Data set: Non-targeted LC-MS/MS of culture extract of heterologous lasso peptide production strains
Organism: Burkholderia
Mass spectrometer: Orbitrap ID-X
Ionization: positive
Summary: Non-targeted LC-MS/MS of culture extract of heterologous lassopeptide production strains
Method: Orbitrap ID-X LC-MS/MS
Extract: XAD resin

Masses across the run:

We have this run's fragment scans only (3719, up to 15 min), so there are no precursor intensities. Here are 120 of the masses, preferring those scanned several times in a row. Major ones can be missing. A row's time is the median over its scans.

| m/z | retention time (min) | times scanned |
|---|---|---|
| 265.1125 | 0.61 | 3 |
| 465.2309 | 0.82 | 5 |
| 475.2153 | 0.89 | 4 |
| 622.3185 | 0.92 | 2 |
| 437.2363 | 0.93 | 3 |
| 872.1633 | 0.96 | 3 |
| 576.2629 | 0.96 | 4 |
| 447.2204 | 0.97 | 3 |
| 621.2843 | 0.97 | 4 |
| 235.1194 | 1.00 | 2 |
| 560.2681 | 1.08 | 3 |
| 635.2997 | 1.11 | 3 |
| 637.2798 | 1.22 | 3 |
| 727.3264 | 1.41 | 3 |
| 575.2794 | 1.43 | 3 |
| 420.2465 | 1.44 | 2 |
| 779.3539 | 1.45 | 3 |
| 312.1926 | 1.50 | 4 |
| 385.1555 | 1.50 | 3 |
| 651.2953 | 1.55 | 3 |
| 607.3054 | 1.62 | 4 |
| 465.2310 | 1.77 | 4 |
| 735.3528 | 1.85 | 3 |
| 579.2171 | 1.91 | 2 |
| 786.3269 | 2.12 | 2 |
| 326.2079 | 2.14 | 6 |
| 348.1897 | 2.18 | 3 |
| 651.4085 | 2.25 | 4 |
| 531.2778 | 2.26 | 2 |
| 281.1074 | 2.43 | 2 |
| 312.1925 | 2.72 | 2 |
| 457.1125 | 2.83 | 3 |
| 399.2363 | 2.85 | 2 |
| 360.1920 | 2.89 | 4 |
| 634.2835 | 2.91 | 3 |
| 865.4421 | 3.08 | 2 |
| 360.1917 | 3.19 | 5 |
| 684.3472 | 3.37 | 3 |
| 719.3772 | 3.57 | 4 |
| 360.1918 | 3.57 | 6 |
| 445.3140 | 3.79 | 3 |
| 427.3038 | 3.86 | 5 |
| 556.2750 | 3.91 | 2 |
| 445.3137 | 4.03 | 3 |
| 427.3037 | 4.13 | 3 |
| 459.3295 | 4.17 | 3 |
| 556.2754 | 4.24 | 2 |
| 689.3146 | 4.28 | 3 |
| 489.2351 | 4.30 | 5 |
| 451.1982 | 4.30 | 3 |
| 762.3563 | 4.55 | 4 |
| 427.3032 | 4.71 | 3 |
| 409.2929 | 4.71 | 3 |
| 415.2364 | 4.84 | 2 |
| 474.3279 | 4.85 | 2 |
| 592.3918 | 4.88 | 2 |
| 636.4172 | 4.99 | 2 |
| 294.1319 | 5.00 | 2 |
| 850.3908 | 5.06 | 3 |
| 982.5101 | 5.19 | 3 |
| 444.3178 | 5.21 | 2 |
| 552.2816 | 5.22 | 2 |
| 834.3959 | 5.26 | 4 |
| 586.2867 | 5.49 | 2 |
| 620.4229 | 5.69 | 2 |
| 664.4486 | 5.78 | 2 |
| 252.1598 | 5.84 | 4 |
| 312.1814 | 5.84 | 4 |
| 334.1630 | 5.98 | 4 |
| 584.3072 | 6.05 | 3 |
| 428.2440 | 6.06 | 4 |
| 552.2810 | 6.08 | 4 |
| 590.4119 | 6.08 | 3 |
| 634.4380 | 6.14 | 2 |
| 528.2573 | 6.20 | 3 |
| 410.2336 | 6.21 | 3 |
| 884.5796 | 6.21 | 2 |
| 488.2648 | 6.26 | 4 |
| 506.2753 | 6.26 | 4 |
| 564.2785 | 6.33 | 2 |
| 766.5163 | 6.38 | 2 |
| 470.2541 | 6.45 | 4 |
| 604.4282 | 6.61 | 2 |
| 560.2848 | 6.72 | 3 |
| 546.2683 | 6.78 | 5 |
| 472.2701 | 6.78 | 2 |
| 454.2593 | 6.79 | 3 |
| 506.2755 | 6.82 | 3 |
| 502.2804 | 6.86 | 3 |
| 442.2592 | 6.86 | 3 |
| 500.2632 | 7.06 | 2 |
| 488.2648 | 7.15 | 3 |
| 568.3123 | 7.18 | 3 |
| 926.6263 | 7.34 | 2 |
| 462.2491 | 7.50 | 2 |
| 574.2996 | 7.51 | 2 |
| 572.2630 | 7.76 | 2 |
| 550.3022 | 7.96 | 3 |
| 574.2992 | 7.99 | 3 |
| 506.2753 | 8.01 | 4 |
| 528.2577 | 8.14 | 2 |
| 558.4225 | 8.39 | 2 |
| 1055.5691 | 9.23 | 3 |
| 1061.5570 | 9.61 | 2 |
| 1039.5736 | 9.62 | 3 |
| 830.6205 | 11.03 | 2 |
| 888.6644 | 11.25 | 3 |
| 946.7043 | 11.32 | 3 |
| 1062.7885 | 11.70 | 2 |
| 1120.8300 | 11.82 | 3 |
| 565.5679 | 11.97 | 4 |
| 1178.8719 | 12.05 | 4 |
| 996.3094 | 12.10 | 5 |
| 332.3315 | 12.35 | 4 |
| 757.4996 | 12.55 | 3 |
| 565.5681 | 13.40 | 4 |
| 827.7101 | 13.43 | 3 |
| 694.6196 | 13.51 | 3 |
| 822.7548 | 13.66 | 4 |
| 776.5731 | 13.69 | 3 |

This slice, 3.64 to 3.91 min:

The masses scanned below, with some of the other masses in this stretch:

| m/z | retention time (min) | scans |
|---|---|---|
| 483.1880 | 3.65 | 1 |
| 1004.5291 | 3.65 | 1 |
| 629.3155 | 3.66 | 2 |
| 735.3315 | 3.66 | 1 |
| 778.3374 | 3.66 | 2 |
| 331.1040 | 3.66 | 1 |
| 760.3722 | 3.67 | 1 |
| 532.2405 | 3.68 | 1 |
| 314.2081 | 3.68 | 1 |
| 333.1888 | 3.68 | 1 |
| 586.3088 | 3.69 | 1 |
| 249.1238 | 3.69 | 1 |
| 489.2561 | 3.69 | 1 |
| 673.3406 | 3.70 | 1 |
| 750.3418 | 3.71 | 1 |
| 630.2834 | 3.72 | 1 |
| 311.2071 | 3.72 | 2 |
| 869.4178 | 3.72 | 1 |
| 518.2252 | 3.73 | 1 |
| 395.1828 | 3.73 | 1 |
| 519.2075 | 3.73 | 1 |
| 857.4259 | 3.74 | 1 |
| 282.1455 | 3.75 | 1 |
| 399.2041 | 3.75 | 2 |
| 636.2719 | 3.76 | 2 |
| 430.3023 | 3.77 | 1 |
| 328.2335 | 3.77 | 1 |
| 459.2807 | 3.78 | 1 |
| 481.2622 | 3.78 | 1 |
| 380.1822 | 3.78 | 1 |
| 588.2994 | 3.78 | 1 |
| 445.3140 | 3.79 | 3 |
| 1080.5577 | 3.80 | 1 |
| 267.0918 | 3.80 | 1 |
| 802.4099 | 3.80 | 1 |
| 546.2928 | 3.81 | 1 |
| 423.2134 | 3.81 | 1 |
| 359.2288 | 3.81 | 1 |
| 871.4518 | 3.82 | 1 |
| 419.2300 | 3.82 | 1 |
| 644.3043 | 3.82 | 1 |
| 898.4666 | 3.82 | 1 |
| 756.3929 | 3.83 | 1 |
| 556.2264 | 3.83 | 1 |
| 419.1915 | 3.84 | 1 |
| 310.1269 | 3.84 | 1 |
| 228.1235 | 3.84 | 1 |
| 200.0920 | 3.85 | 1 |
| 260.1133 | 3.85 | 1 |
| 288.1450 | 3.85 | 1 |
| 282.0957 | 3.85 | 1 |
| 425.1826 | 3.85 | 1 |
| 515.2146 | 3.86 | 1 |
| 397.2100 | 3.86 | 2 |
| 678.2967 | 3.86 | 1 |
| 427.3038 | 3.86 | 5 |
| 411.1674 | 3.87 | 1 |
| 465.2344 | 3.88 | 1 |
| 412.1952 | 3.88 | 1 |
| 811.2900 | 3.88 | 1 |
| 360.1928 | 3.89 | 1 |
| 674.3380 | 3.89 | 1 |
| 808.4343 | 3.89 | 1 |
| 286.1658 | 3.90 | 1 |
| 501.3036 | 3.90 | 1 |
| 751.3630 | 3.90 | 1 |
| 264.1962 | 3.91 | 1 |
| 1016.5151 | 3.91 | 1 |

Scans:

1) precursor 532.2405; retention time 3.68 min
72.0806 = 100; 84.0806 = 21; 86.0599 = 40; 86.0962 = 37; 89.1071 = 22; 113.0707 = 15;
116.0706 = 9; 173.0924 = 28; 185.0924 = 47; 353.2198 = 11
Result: Tentative composition C25H34N5O8+. Another ion of the same compound would help confirm this.
Assigned peaks: 72.0806 = C4H10N+; 84.0806 = C5H10N+; 86.0599 = C4H8NO+; 86.0962 = C5H12N+; 89.1071 = C4H13N2+; 113.0707 = C5H9N2O+; 116.0706 = C5H10NO2+; 173.0924 = C7H13N2O3+; 185.0924 = C8H13N2O3+

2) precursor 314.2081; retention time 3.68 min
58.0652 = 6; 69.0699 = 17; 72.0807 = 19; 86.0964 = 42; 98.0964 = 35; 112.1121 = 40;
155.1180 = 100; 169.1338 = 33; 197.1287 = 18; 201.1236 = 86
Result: Ion C15H28N3O4+, likely [M+H]+ of C15H27N3O4; structure open. Likely class: Carboxylic acids and derivatives.
Assigned peaks: 58.0652 = C3H8N+; 69.0699 = C5H9+; 72.0807 = C4H10N+; 86.0964 = C5H12N+; 98.0964 = C6H12N+; 112.1121 = C7H14N+; 155.1180 = C8H15N2O+ loss of C7H13NO3; 169.1338 = C9H17N2O+ loss of C6H11NO3; 197.1287 = C10H17N2O2+ loss of C5H11NO2; 201.1236 = C9H17N2O3+ loss of C6H11NO

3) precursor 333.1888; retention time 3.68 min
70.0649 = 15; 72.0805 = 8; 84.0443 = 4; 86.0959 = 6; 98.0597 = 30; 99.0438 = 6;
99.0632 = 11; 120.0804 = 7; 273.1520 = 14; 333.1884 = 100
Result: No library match. No confident formula. Fragments with one fitting formula: 120.0804 C8H10N+, 86.0959 C5H12N+, 84.0443 C4H6NO+, 72.0805 C4H10N+, 70.0649 C4H8N+. Commonly read as 120.0804 (phenylalanine immonium), 86.0959 (leucine or isoleucine immonium), 70.0649 (proline immonium), though other structures fit.

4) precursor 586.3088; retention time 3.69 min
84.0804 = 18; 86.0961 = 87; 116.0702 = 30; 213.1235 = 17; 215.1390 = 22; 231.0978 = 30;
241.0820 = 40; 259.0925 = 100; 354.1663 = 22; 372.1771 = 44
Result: Ion C26H44N5O10+, likely [M+H]+ of C26H43N5O10; structure open. Likely class: Carboxylic acids and derivatives.
Assigned peaks: 84.0804 = C5H10N+; 86.0961 = C5H12N+; 116.0702 = C5H10NO2+; 213.1235 = C10H17N2O3+; 215.1390 = C10H19N2O3+; 231.0978 = C9H15N2O5+; 241.0820 = C10H13N2O5+; 259.0925 = C10H15N2O6+; 354.1663 = C16H24N3O6+; 372.1771 = C16H26N3O7+

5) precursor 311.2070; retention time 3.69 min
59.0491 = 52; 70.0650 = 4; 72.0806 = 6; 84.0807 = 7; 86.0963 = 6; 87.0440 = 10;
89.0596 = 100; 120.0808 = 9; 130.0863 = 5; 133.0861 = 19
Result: Ion C14H31O7+, likely [M+H]+ of C14H30O7; structure open. Likely class: Organooxygen compounds.
Assigned peaks: 59.0491 = C3H7O+; 87.0440 = C4H7O2+; 89.0596 = C4H9O2+
Candidates for C14H30O7 [M+H]+, with the chance of each: CC(O)COC(C)COCCOCCOCCOCCO (in silico), p=0.08; CC(CO)OCC(C)OCCOCCOCCOCCO (in silico), p=0.07; CC(O)COCCOCCOCCOCCOCC(C)O (in silico), p=0.03; other, p=0.82

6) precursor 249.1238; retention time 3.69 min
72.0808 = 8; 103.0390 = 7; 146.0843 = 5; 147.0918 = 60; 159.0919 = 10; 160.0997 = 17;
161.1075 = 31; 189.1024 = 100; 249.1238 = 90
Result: Ion C13H17N2O3+, likely [M+H]+ of C13H16N2O3; structure open. Likely class: Benzimidazoles.
Assigned peaks: 72.0808 = C4H10N+ loss of C9H7NO3; 103.0390 = C4H7O3+ loss of C9H10N2; 147.0918 = C9H11N2+ loss of C4H6O3; 159.0919 = C10H11N2+ loss of C3H6O3; 160.0997 = C10H12N2+•; 161.1075 = C10H13N2+ loss of C3H4O3; 189.1024 = C11H13N2O+ loss of C2H4O2; 249.1238 = C13H17N2O3+ (precursor)
Candidates for C13H16N2O3 [M+H]+, with the chance of each: COC(=O)C(O)Cn1cnc2cc(C)c(C)cc21 (in silico), p=0.12; other, p=0.88

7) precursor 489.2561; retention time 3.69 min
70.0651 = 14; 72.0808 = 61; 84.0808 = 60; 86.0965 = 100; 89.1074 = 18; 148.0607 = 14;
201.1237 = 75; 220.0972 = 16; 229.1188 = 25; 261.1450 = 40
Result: Ion C21H37N4O9+, likely [M+H]+ of C21H36N4O9; structure open. Likely class: Polypeptides.
Assigned peaks: 70.0651 = C4H8N+; 72.0808 = C4H10N+; 84.0808 = C5H10N+; 86.0965 = C5H12N+; 89.1074 = C4H13N2+; 148.0607 = C5H10NO4+; 201.1237 = C9H17N2O3+; 220.0972 = C12H14NO3+; 229.1188 = C10H17N2O4+; 261.1450 = C11H21N2O5+

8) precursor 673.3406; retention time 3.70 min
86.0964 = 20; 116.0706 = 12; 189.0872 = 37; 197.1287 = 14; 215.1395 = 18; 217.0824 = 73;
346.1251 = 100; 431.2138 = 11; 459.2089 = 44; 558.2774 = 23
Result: Ion C29H49N6O12+, likely [M+H]+ of C29H48N6O12; structure open.
Assigned peaks: 86.0964 = C5H12N+; 116.0706 = C5H10NO2+; 189.0872 = C7H13N2O4+; 197.1287 = C10H17N2O2+; 215.1395 = C10H19N2O3+; 346.1251 = C13H20N3O8+; 459.2089 = C19H31N4O9+; 558.2774 = C24H40N5O10+ loss of C5H9NO2

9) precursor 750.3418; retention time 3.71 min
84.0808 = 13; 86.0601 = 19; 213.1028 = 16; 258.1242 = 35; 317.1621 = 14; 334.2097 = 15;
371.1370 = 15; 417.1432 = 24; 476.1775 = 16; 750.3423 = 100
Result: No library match. No confident formula. Fragments with one fitting formula: 86.0601 C4H8NO+, 84.0808 C5H10N+. Commonly read as 84.0808 (lysine or pipecolate immonium), though other structures fit.

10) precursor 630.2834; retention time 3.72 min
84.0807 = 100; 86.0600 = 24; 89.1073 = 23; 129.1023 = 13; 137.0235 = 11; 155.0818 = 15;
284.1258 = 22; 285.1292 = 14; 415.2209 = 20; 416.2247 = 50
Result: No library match. Ranked ion formulas (unconfirmed): C23H44N5O15+ 0.21. Fragments with one fitting formula: 155.0818 C7H11N2O2+, 129.1023 C6H13N2O+, 89.1073 C4H13N2+, 86.0600 C4H8NO+, 84.0807 C5H10N+. Commonly read as 84.0807 (lysine or pipecolate immonium), though other structures fit.

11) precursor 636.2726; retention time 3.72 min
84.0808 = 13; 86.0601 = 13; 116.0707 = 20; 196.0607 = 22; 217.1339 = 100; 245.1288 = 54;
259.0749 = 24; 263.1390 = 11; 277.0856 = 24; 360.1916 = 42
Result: Ion C29H42N5O9S+, likely [M+H]+ of C29H41N5O9S; structure open. Likely class: Polypeptides.
Assigned peaks: 84.0808 = C5H10N+; 86.0601 = C4H8NO+; 116.0707 = C5H10NO2+; 196.0607 = C9H10NO4+; 217.1339 = C13H17N2O+; 245.1288 = C14H17N2O2+; 263.1390 = C14H19N2O3+
Candidates for C29H41N5O9S [M+H]+, with the chance of each: CS(=O)CCC(NC(=O)C(N)CCC(=O)O)C(=O)N1CCCC1C(=O)NC(Cc1ccccc1)C(=O)N1CCCC1C(=O)O (in silico), p=0.22; other, p=0.78

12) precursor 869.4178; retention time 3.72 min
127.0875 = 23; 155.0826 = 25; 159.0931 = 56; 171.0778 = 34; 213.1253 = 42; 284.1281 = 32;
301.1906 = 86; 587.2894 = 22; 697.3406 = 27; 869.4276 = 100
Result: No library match. No confident formula.

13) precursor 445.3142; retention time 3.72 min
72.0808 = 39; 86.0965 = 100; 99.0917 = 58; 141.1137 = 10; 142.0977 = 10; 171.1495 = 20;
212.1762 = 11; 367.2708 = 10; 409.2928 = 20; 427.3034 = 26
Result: Ion C20H41N6O5+, likely [M+H]+ of C20H40N6O5; structure open. Likely class: Carboxylic acids and derivatives.
Assigned peaks: 72.0808 = C4H10N+; 86.0965 = C5H12N+; 99.0917 = C5H11N2+; 141.1137 = C6H13N4+; 142.0977 = C6H12N3O+; 171.1495 = C9H19N2O+; 212.1762 = C11H22N3O+; 367.2708 = C19H35N4O3+ loss of CH6N2O2; 409.2928 = C20H37N6O3+ loss of 2 H2O; 427.3034 = C20H39N6O4+ loss of H2O

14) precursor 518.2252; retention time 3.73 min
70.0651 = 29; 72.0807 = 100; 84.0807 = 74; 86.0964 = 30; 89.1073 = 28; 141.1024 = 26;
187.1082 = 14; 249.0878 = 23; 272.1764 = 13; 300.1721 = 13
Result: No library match. Ranked ion formulas (unconfirmed): C24H32N5O8+ 0.10. Fragments with one fitting formula: 141.1024 C7H13N2O+, 89.1073 C4H13N2+, 86.0964 C5H12N+, 84.0807 C5H10N+, 72.0807 C4H10N+, 70.0651 C4H8N+. Commonly read as 86.0964 (leucine or isoleucine immonium), 84.0807 (lysine or pipecolate immonium), 70.0651 (proline immonium), though other structures fit.

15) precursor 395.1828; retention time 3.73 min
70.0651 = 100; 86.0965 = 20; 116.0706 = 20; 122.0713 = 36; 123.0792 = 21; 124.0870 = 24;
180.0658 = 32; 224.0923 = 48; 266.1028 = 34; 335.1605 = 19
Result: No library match. Ranked ion formulas (unconfirmed): C20H23N6O3+ 0.08. Losses from the precursor: C2H4O2 to 335.1605. Fragments with one fitting formula: 124.0870 C6H10N3+, 122.0713 C6H8N3+, 116.0706 C5H10NO2+, 86.0965 C5H12N+, 70.0651 C4H8N+. Commonly read as 86.0965 (leucine or isoleucine immonium), 70.0651 (proline immonium), though other structures fit.

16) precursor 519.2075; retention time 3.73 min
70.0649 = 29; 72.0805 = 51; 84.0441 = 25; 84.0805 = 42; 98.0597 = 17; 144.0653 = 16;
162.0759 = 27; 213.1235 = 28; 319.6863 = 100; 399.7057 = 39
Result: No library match. No confident formula. Fragments with one fitting formula: 144.0653 C6H10NO3+, 84.0805 C5H10N+, 84.0441 C4H6NO+, 72.0805 C4H10N+, 70.0649 C4H8N+. Commonly read as 84.0805 (lysine or pipecolate immonium), 84.0441 (glutamate or glutamine fragment), 70.0649 (proline immonium), though other structures fit.

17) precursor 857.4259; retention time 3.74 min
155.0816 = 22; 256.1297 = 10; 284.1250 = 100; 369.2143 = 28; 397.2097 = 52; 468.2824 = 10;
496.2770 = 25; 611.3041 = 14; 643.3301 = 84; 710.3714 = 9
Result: Ion C37H61N8O15+, likely [M+H]+ of C37H60N8O15; structure open.
Assigned peaks: 155.0816 = C7H11N2O2+

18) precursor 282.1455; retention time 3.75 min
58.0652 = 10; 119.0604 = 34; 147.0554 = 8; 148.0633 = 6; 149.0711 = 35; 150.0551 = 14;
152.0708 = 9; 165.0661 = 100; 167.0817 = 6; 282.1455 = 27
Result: Tentative composition C13H20N3O4+.
Assigned peaks: 58.0652 = C3H8N+; 119.0604 = C7H7N2+ loss of C6H13NO4; 147.0554 = C8H7N2O+ loss of C5H13NO3; 149.0711 = C8H9N2O+ loss of C5H11NO3; 150.0551 = C8H8NO2+ loss of C5H12N2O2; 152.0708 = C8H10NO2+ loss of C5H10N2O2; 165.0661 = C8H9N2O2+ loss of C5H11NO2; 167.0817 = C8H11N2O2+ loss of C5H9NO2; 282.1455 = C13H20N3O4+ (precursor)

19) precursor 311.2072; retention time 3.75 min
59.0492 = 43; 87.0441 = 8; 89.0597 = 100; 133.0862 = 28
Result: Ion C14H31O7+, likely [M+H]+ of C14H30O7; structure open. Likely class: Organooxygen compounds.
Assigned peaks: 59.0492 = C3H7O+; 87.0441 = C4H7O2+; 89.0597 = C4H9O2+
Candidates for C14H30O7 [M+H]+, with the chance of each: CC(O)COC(C)COCCOCCOCCOCCO (in silico), p=0.08; CC(CO)OCC(C)OCCOCCOCCOCCO (in silico), p=0.07; CC(O)COCCOCCOCCOCCOCC(C)O (in silico), p=0.03; other, p=0.82

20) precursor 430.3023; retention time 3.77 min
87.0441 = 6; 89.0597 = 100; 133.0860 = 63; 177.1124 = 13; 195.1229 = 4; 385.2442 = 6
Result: Tentative composition C19H44NO9+.
Assigned peaks: 87.0441 = C4H7O2+; 89.0597 = C4H9O2+; 177.1124 = C8H17O4+; 195.1229 = C8H19O5+; 385.2442 = C17H37O9+ loss of C2H7N
Candidates for C19H40O9 [M+NH4]+, with the chance of each: CC(C)OCCOCCOCCOCCOCCOCCOCCOCCO, p=0.12; CCCOCCOCCOCCOCCOCCOCCOCCOCCO, p=0.04; other, p=0.84

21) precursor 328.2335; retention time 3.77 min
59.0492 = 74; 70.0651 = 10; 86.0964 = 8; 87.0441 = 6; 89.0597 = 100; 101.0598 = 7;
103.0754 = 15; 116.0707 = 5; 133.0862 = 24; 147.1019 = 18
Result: Elutes with scan 5, and together they fit one molecule, C14H30O7, as [M+H]+ there and [M+NH4]+ here. [M+NH4]+ of C14H30O7; best candidate, uncertain: COCCOCCOCCOCCOCCOCCOC. Likely class: Organooxygen compounds.
Assigned peaks: 59.0492 = C3H7O+; 87.0441 = C4H7O2+; 89.0597 = C4H9O2+; 101.0598 = C5H9O2+; 103.0754 = C5H11O2+; 147.1019 = C7H15O3+
Candidates for C14H30O7 [M+NH4]+, with the chance of each: COCCOCCOCCOCCOCCOCCOC, p=0.57; other, p=0.43

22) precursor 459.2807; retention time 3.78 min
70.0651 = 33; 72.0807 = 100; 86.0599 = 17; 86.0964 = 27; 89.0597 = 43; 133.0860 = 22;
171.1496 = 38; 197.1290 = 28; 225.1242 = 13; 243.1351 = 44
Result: Ion C21H39N4O7+, likely [M+H]+ of C21H38N4O7; structure open. A better scan would help confirm this.
Assigned peaks: 70.0651 = C4H8N+; 72.0807 = C4H10N+; 86.0599 = C4H8NO+; 86.0964 = C5H12N+; 89.0597 = C4H9O2+; 171.1496 = C9H19N2O+; 197.1290 = C10H17N2O2+; 225.1242 = C11H17N2O3+; 243.1351 = C11H19N2O4+

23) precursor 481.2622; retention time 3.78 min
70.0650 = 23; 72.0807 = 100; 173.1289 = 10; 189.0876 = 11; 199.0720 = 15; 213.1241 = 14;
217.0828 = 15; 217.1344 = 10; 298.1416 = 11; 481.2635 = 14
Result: Elutes with scan 22, and together they fit one molecule, C21H38N4O7, as [M+H]+ there and [M+Na]+ here. Without that clue: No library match. No confident formula. Fragments with one fitting formula: 173.1289 C8H17N2O2+, 72.0807 C4H10N+, 70.0650 C4H8N+. Commonly read as 70.0650 (proline immonium), though other structures fit.

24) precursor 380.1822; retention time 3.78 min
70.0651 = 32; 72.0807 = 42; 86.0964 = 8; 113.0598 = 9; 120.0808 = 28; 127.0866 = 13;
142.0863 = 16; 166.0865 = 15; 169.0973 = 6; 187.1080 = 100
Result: Tentatively Asp-Val-Phe, CC(C)C(NC(=O)C(N)CC(=O)O)C(=O)NC(Cc1ccccc1)C(=O)O or a related isomer (C18H25N3O6, [M+H]+). Likely class: Polypeptides.
Assigned peaks: 70.0651 = C4H8N+; 72.0807 = C4H10N+; 86.0964 = C5H12N+; 113.0598 = C6H9O2+; 120.0808 = C8H10N+; 127.0866 = C6H11N2O+; 142.0863 = C7H12NO2+; 166.0865 = C9H12NO2+; 169.0973 = C8H13N2O2+; 187.1080 = C8H15N2O3+ loss of C10H11NO3

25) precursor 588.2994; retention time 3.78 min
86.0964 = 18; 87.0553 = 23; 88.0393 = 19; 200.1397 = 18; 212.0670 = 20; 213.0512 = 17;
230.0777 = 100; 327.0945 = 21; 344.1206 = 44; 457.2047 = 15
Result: Ion C24H42N7O10+, likely [M+H]+ of C24H41N7O10; structure open. Likely class: Carboxylic acids and derivatives.
Assigned peaks: 86.0964 = C5H12N+; 87.0553 = C3H7N2O+; 88.0393 = C3H6NO2+; 200.1397 = C9H18N3O2+; 212.0670 = C8H10N3O4+; 327.0945 = C12H15N4O7+; 344.1206 = C12H18N5O7+; 457.2047 = C18H29N6O8+ loss of C6H13NO2

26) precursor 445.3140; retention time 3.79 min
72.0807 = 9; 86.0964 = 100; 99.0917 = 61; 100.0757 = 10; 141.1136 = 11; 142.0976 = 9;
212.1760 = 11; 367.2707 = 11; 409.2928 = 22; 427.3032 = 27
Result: Ion C20H41N6O5+, likely [M+H]+ of C20H40N6O5; structure open. Likely class: Carboxylic acids and derivatives.
Assigned peaks: 72.0807 = C4H10N+; 86.0964 = C5H12N+; 99.0917 = C5H11N2+; 100.0757 = C5H10NO+; 141.1136 = C6H13N4+; 142.0976 = C6H12N3O+; 212.1760 = C11H22N3O+; 367.2707 = C19H35N4O3+ loss of CH6N2O2; 409.2928 = C20H37N6O3+ loss of 2 H2O; 427.3032 = C20H39N6O4+ loss of H2O

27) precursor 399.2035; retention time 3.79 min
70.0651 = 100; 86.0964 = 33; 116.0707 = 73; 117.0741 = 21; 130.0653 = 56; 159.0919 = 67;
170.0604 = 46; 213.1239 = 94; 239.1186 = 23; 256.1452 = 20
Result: [M+H]+ of C21H26N4O4; probably NC(Cc1c[nH]c2ccccc12)C(=O)N1CCCC1C(=O)N1CCCC1C(=O)O or a near isomer. Likely class: Polypeptides.
Assigned peaks: 70.0651 = C4H8N+; 86.0964 = C5H12N+; 116.0707 = C5H10NO2+; 130.0653 = C9H8N+; 159.0919 = C10H11N2+; 170.0604 = C11H8NO+; 213.1239 = C10H17N2O3+ loss of C11H10N2O; 239.1186 = C15H15N2O+ loss of C6H12N2O3; 256.1452 = C15H18N3O+ loss of C6H9NO3

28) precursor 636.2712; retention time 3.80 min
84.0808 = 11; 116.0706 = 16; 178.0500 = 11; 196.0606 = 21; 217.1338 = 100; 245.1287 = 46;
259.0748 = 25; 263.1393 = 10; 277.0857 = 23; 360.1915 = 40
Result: Ion C29H42N5O9S+, likely [M+H]+ of C29H41N5O9S; structure open. Likely class: Polypeptides.
Assigned peaks: 84.0808 = C5H10N+; 116.0706 = C5H10NO2+; 178.0500 = C9H8NO3+; 196.0606 = C9H10NO4+; 217.1338 = C13H17N2O+; 245.1287 = C14H17N2O2+; 263.1393 = C14H19N2O3+
Candidates for C29H41N5O9S [M+H]+, with the chance of each: CS(=O)CCC(NC(=O)C(N)CCC(=O)O)C(=O)N1CCCC1C(=O)NC(Cc1ccccc1)C(=O)N1CCCC1C(=O)O (in silico), p=0.22; other, p=0.78

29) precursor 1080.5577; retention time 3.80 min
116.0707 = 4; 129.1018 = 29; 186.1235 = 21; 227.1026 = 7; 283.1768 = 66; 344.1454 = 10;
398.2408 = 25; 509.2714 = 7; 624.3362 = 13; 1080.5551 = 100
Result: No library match. No confident formula. Fragments with one fitting formula: 116.0707 C5H10NO2+.

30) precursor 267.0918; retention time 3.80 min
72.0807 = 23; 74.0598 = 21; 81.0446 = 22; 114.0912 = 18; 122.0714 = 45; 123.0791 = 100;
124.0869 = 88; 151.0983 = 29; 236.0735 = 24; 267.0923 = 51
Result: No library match. Ranked ion formulas (unconfirmed): C11H15N4O2S+ 0.71. If right, neutral C11H14N4O2S, [M+H]+. If C11H15N4O2S+: fragments: 151.0983 C7H11N4+, 124.0869 C6H10N3+, 122.0714 C6H8N3+, 114.0912 C6H12NO+, 81.0446 C4H5N2+, 74.0598 C3H8NO+, 72.0807 C4H10N+.

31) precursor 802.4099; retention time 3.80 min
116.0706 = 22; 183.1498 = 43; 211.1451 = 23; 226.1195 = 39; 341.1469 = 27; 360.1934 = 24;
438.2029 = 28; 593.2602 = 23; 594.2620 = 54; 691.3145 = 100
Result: Ion C37H56N9O11+, likely [M+H]+ of C37H55N9O11; structure open. A better scan would help confirm this.
Assigned peaks: 116.0706 = C5H10NO2+; 183.1498 = C10H19N2O+; 211.1451 = C11H19N2O2+; 226.1195 = C10H16N3O3+; 593.2602 = C31H37N4O8+; 691.3145 = C31H45N7O11+•

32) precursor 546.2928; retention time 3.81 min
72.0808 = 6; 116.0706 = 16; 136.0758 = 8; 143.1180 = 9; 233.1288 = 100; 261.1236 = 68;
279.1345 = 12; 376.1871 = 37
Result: Tentatively CC(N)C(=O)NC(C(=O)N1CCCC1C(=O)NC(Cc1ccc(O)cc1)C(=O)N1CCCC1C(=O)O)C(C)C or a related isomer (C27H39N5O7, [M+H]+). Likely class: Polypeptides.
Assigned peaks: 72.0808 = C4H10N+; 116.0706 = C5H10NO2+; 136.0758 = C8H10NO+; 143.1180 = C7H15N2O+; 233.1288 = C13H17N2O2+; 261.1236 = C14H17N2O3+; 279.1345 = C14H19N2O4+; 376.1871 = C19H26N3O5+ loss of C8H14N2O2

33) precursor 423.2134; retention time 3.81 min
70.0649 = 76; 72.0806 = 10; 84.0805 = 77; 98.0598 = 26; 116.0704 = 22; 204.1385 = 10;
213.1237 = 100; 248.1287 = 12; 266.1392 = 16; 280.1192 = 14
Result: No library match. Ranked ion formulas (unconfirmed): C21H31N2O7+ 0.64. If C21H31N2O7+: assigned ions: 280.1192 C14H18NO5+, 266.1392 C14H20NO4+, 248.1287 C14H18NO3+, 213.1237 C10H17N2O3+, 204.1385 C13H18NO+, 116.0704 C5H10NO2+, 98.0598 C5H8NO+, 84.0805 C5H10N+, 72.0806 C4H10N+, 70.0649 C4H8N+.

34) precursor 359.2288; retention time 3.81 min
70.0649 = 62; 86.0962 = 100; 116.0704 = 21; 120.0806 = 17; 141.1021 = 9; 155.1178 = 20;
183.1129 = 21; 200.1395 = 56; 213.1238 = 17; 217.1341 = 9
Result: Tentatively Asn-Leu-Ile, CCC(C)C(NC(=O)C(CC(C)C)NC(=O)C(N)CC(N)=O)C(=O)O or a related isomer (C16H30N4O5, [M+H]+). Likely class: Polypeptides.
Assigned peaks: 70.0649 = C4H8N+; 86.0962 = C5H12N+; 116.0704 = C5H10NO2+; 120.0806 = C8H10N+; 141.1021 = C7H13N2O+; 155.1178 = C8H15N2O+; 183.1129 = C9H15N2O2+ loss of C7H16N2O3; 200.1395 = C9H18N3O2+ loss of C7H13NO3; 213.1238 = C10H17N2O3+ loss of C6H14N2O2; 217.1341 = C13H17N2O+

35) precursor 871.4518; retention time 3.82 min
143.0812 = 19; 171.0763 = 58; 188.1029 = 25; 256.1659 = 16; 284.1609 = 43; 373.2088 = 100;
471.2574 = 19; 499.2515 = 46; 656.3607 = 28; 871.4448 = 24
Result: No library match. No confident formula. Fragments with one fitting formula: 171.0763 C7H11N2O3+, 143.0812 C6H11N2O2+.

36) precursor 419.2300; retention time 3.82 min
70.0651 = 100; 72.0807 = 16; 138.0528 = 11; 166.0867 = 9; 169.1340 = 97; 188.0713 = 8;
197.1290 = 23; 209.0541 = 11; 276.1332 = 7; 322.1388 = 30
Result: Ion C21H31N4O5+, likely [M+H]+ of C21H30N4O5; structure open.
Assigned peaks: 70.0651 = C4H8N+; 72.0807 = C4H10N+; 166.0867 = C9H12NO2+; 169.1340 = C9H17N2O+; 188.0713 = C11H10NO2+; 197.1290 = C10H17N2O2+; 276.1332 = C14H18N3O3+ loss of C7H13NO2; 322.1388 = C15H20N3O5+ loss of C6H11N
Candidates for C21H30N4O5 [M+H]+, with the chance of each: CC(C)C(NC(=O)C1CCCN1)C(=O)NCC(=O)NC(Cc1ccccc1)C(=O)O (in silico), p=0.08; CC(C)C(NC(=O)C1CCCN1)C(=O)NC(Cc1ccccc1)C(=O)NCC(=O)O (in silico), p=0.05; other, p=0.87

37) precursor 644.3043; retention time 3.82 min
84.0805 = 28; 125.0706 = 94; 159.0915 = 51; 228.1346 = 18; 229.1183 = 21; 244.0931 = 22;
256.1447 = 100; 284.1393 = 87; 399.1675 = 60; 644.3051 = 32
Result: Ion C30H42N7O9+, likely [M+H]+ of C30H41N7O9; structure open. Likely class: Polypeptides.
Assigned peaks: 84.0805 = C5H10N+; 125.0706 = C6H9N2O+; 159.0915 = C10H11N2+; 228.1346 = C10H18N3O3+; 229.1183 = C10H17N2O4+; 244.0931 = C9H14N3O5+; 256.1447 = C15H18N3O+; 284.1393 = C16H18N3O2+; 399.1675 = C20H23N4O5+; 644.3051 = C30H42N7O9+ (precursor)
Candidates for C30H41N7O9 [M+H]+, with the chance of each: CC(C)C(NC(=O)C(CCC(N)=O)NC(=O)C(CC(=O)O)NC(=O)C(Cc1c[nH]c2ccccc12)NC(=O)C1CCCN1)C(=O)O (in silico), p=0.20; other, p=0.80

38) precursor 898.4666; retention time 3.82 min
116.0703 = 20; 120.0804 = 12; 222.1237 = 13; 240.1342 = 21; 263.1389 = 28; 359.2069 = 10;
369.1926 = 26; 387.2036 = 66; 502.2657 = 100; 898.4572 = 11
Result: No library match. No confident formula. Fragments with one fitting formula: 120.0804 C8H10N+, 116.0703 C5H10NO2+.

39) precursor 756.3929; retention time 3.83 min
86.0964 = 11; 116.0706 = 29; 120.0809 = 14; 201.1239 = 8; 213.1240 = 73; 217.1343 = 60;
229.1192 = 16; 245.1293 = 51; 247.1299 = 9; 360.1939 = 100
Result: Tentative composition C37H54N7O10+. Likely class: Polypeptides.
Assigned peaks: 86.0964 = C5H12N+; 116.0706 = C5H10NO2+; 120.0809 = C8H10N+; 201.1239 = C9H17N2O3+; 213.1240 = C10H17N2O3+; 217.1343 = C13H17N2O+; 245.1293 = C14H17N2O2+; 360.1939 = C20H22N7+

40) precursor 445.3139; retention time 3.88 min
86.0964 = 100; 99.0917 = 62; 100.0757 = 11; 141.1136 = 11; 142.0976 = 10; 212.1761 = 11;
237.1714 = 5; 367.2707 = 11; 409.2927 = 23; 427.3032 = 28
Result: Ion C20H41N6O5+, likely [M+H]+ of C20H40N6O5; structure open. Likely class: Carboxylic acids and derivatives.
Assigned peaks: 86.0964 = C5H12N+; 99.0917 = C5H11N2+; 100.0757 = C5H10NO+; 141.1136 = C6H13N4+; 142.0976 = C6H12N3O+; 212.1761 = C11H22N3O+; 237.1714 = C12H21N4O+; 367.2707 = C19H35N4O3+ loss of CH6N2O2; 409.2927 = C20H37N6O3+ loss of 2 H2O; 427.3032 = C20H39N6O4+ loss of H2O

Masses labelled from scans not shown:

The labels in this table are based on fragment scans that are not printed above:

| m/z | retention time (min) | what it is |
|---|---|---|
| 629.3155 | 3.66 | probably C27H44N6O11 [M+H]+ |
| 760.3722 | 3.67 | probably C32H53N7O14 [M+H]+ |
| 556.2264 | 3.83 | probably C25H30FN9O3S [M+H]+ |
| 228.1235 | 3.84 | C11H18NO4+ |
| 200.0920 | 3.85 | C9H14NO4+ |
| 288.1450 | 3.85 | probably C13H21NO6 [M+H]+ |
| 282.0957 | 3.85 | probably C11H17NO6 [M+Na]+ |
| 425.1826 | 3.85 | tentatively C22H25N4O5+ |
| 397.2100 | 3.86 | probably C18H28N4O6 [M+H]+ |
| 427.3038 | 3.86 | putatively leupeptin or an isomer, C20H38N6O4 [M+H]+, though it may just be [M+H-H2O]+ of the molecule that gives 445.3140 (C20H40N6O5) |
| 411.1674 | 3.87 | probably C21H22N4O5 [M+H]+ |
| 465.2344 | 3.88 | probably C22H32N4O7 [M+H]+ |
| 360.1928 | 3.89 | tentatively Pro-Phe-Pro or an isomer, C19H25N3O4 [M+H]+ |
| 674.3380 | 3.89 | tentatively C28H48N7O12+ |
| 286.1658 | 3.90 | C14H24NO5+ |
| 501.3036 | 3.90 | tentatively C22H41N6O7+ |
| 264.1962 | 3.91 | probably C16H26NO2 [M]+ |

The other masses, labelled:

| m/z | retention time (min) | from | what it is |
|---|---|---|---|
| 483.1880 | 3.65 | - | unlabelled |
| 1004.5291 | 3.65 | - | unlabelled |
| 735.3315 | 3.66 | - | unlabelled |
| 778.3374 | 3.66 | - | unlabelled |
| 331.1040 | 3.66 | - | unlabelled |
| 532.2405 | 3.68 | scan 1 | tentatively C25H34N5O8+ |
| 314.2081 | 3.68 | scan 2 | probably C15H27N3O4 [M+H]+ |
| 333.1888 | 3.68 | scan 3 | unlabelled |
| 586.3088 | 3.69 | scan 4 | probably C26H43N5O10 [M+H]+ |
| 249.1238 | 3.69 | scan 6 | probably C13H16N2O3 [M+H]+ |
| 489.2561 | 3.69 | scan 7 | probably C21H36N4O9 [M+H]+ |
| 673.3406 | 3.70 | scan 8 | probably C29H48N6O12 [M+H]+ |
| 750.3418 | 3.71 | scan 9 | unlabelled |
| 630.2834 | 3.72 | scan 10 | unlabelled |
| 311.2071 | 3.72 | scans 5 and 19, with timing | probably [M+H]+ of the molecule that gives 328.2335 (tentatively COCCOCCOCCOCCOCCOCCOC), usually a lab contaminant |
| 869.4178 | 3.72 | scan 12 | unlabelled |
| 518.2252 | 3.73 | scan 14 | unlabelled |
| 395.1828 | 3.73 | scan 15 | unlabelled |
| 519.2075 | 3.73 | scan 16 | unlabelled |
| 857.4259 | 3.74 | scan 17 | probably C37H60N8O15 [M+H]+ |
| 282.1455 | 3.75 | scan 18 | tentatively C13H20N3O4+ |
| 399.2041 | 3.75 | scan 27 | likely NC(Cc1c[nH]c2ccccc12)C(=O)N1CCCC1C(=O)N1CCCC1C(=O)O or an isomer, C21H26N4O4 [M+H]+ |
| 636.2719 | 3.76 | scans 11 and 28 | probably C29H41N5O9S [M+H]+ |
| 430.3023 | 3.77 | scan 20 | tentatively C19H44NO9+ |
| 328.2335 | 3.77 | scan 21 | tentatively COCCOCCOCCOCCOCCOCCOC, C14H30O7 [M+NH4]+, usually a lab contaminant |
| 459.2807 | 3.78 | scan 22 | probably C21H38N4O7 [M+H]+ |
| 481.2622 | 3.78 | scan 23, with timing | probably [M+Na]+ of the molecule that gives 459.2807 (C21H38N4O7) |
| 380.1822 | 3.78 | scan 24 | tentatively Asp-Val-Phe or an isomer, C18H25N3O6 [M+H]+ |
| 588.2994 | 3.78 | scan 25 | probably C24H41N7O10 [M+H]+ |
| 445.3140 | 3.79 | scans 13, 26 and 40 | probably C20H40N6O5 [M+H]+ |
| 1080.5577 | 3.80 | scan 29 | unlabelled |
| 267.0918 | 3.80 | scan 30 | unlabelled |
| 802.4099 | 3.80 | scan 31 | probably C37H55N9O11 [M+H]+ |
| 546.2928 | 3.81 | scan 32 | tentatively CC(N)C(=O)NC(C(=O)N1CCCC1C(=O)NC(Cc1ccc(O)cc1)C(=O)N1CCCC1C(=O)O)C(C)C or an isomer, C27H39N5O7 [M+H]+ |
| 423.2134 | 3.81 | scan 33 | unlabelled |
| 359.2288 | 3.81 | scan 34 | tentatively Asn-Leu-Ile or an isomer, C16H30N4O5 [M+H]+ |
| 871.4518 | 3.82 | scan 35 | unlabelled |
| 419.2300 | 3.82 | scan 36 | probably C21H30N4O5 [M+H]+ |
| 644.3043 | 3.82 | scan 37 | probably C30H41N7O9 [M+H]+ |
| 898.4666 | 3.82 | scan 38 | unlabelled |
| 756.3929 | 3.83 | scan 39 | tentatively C37H54N7O10+ |
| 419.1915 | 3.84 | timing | probably [M+Na]+ of the molecule that gives 397.2100 (C18H28N4O6) |
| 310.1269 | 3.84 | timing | probably [M+Na]+ of the molecule that gives 288.1450 (C13H21NO6) |
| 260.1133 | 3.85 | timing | probably [M+H]+ of the molecule that gives 282.0957 (C11H17NO6) |
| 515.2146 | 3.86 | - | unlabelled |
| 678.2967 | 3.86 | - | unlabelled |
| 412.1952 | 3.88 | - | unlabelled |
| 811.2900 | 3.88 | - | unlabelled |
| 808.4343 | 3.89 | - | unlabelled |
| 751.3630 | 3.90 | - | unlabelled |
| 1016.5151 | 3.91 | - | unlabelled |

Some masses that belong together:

- At 3.77 min, 2 masses probably come from one molecule, tentatively COCCOCCOCCOCCOCCOCCOC (C14H30O7), usually a lab contaminant: 328.2335 [M+NH4]+ and 311.2071 [M+H]+.
- At 3.78 min, 2 masses probably come from one molecule, C21H38N4O7: 459.2807 [M+H]+ and 481.2622 [M+Na]+.
- At 3.85 min, 2 masses probably come from one molecule, C13H21NO6: 288.1450 [M+H]+ and 310.1269 [M+Na]+.
- At 3.85 min, 2 masses probably come from one molecule, C11H17NO6: 282.0957 [M+Na]+ and 260.1133 [M+H]+.
- At 3.86 min, 2 masses probably come from one molecule, C18H28N4O6: 397.2100 [M+H]+ and 419.1915 [M+Na]+.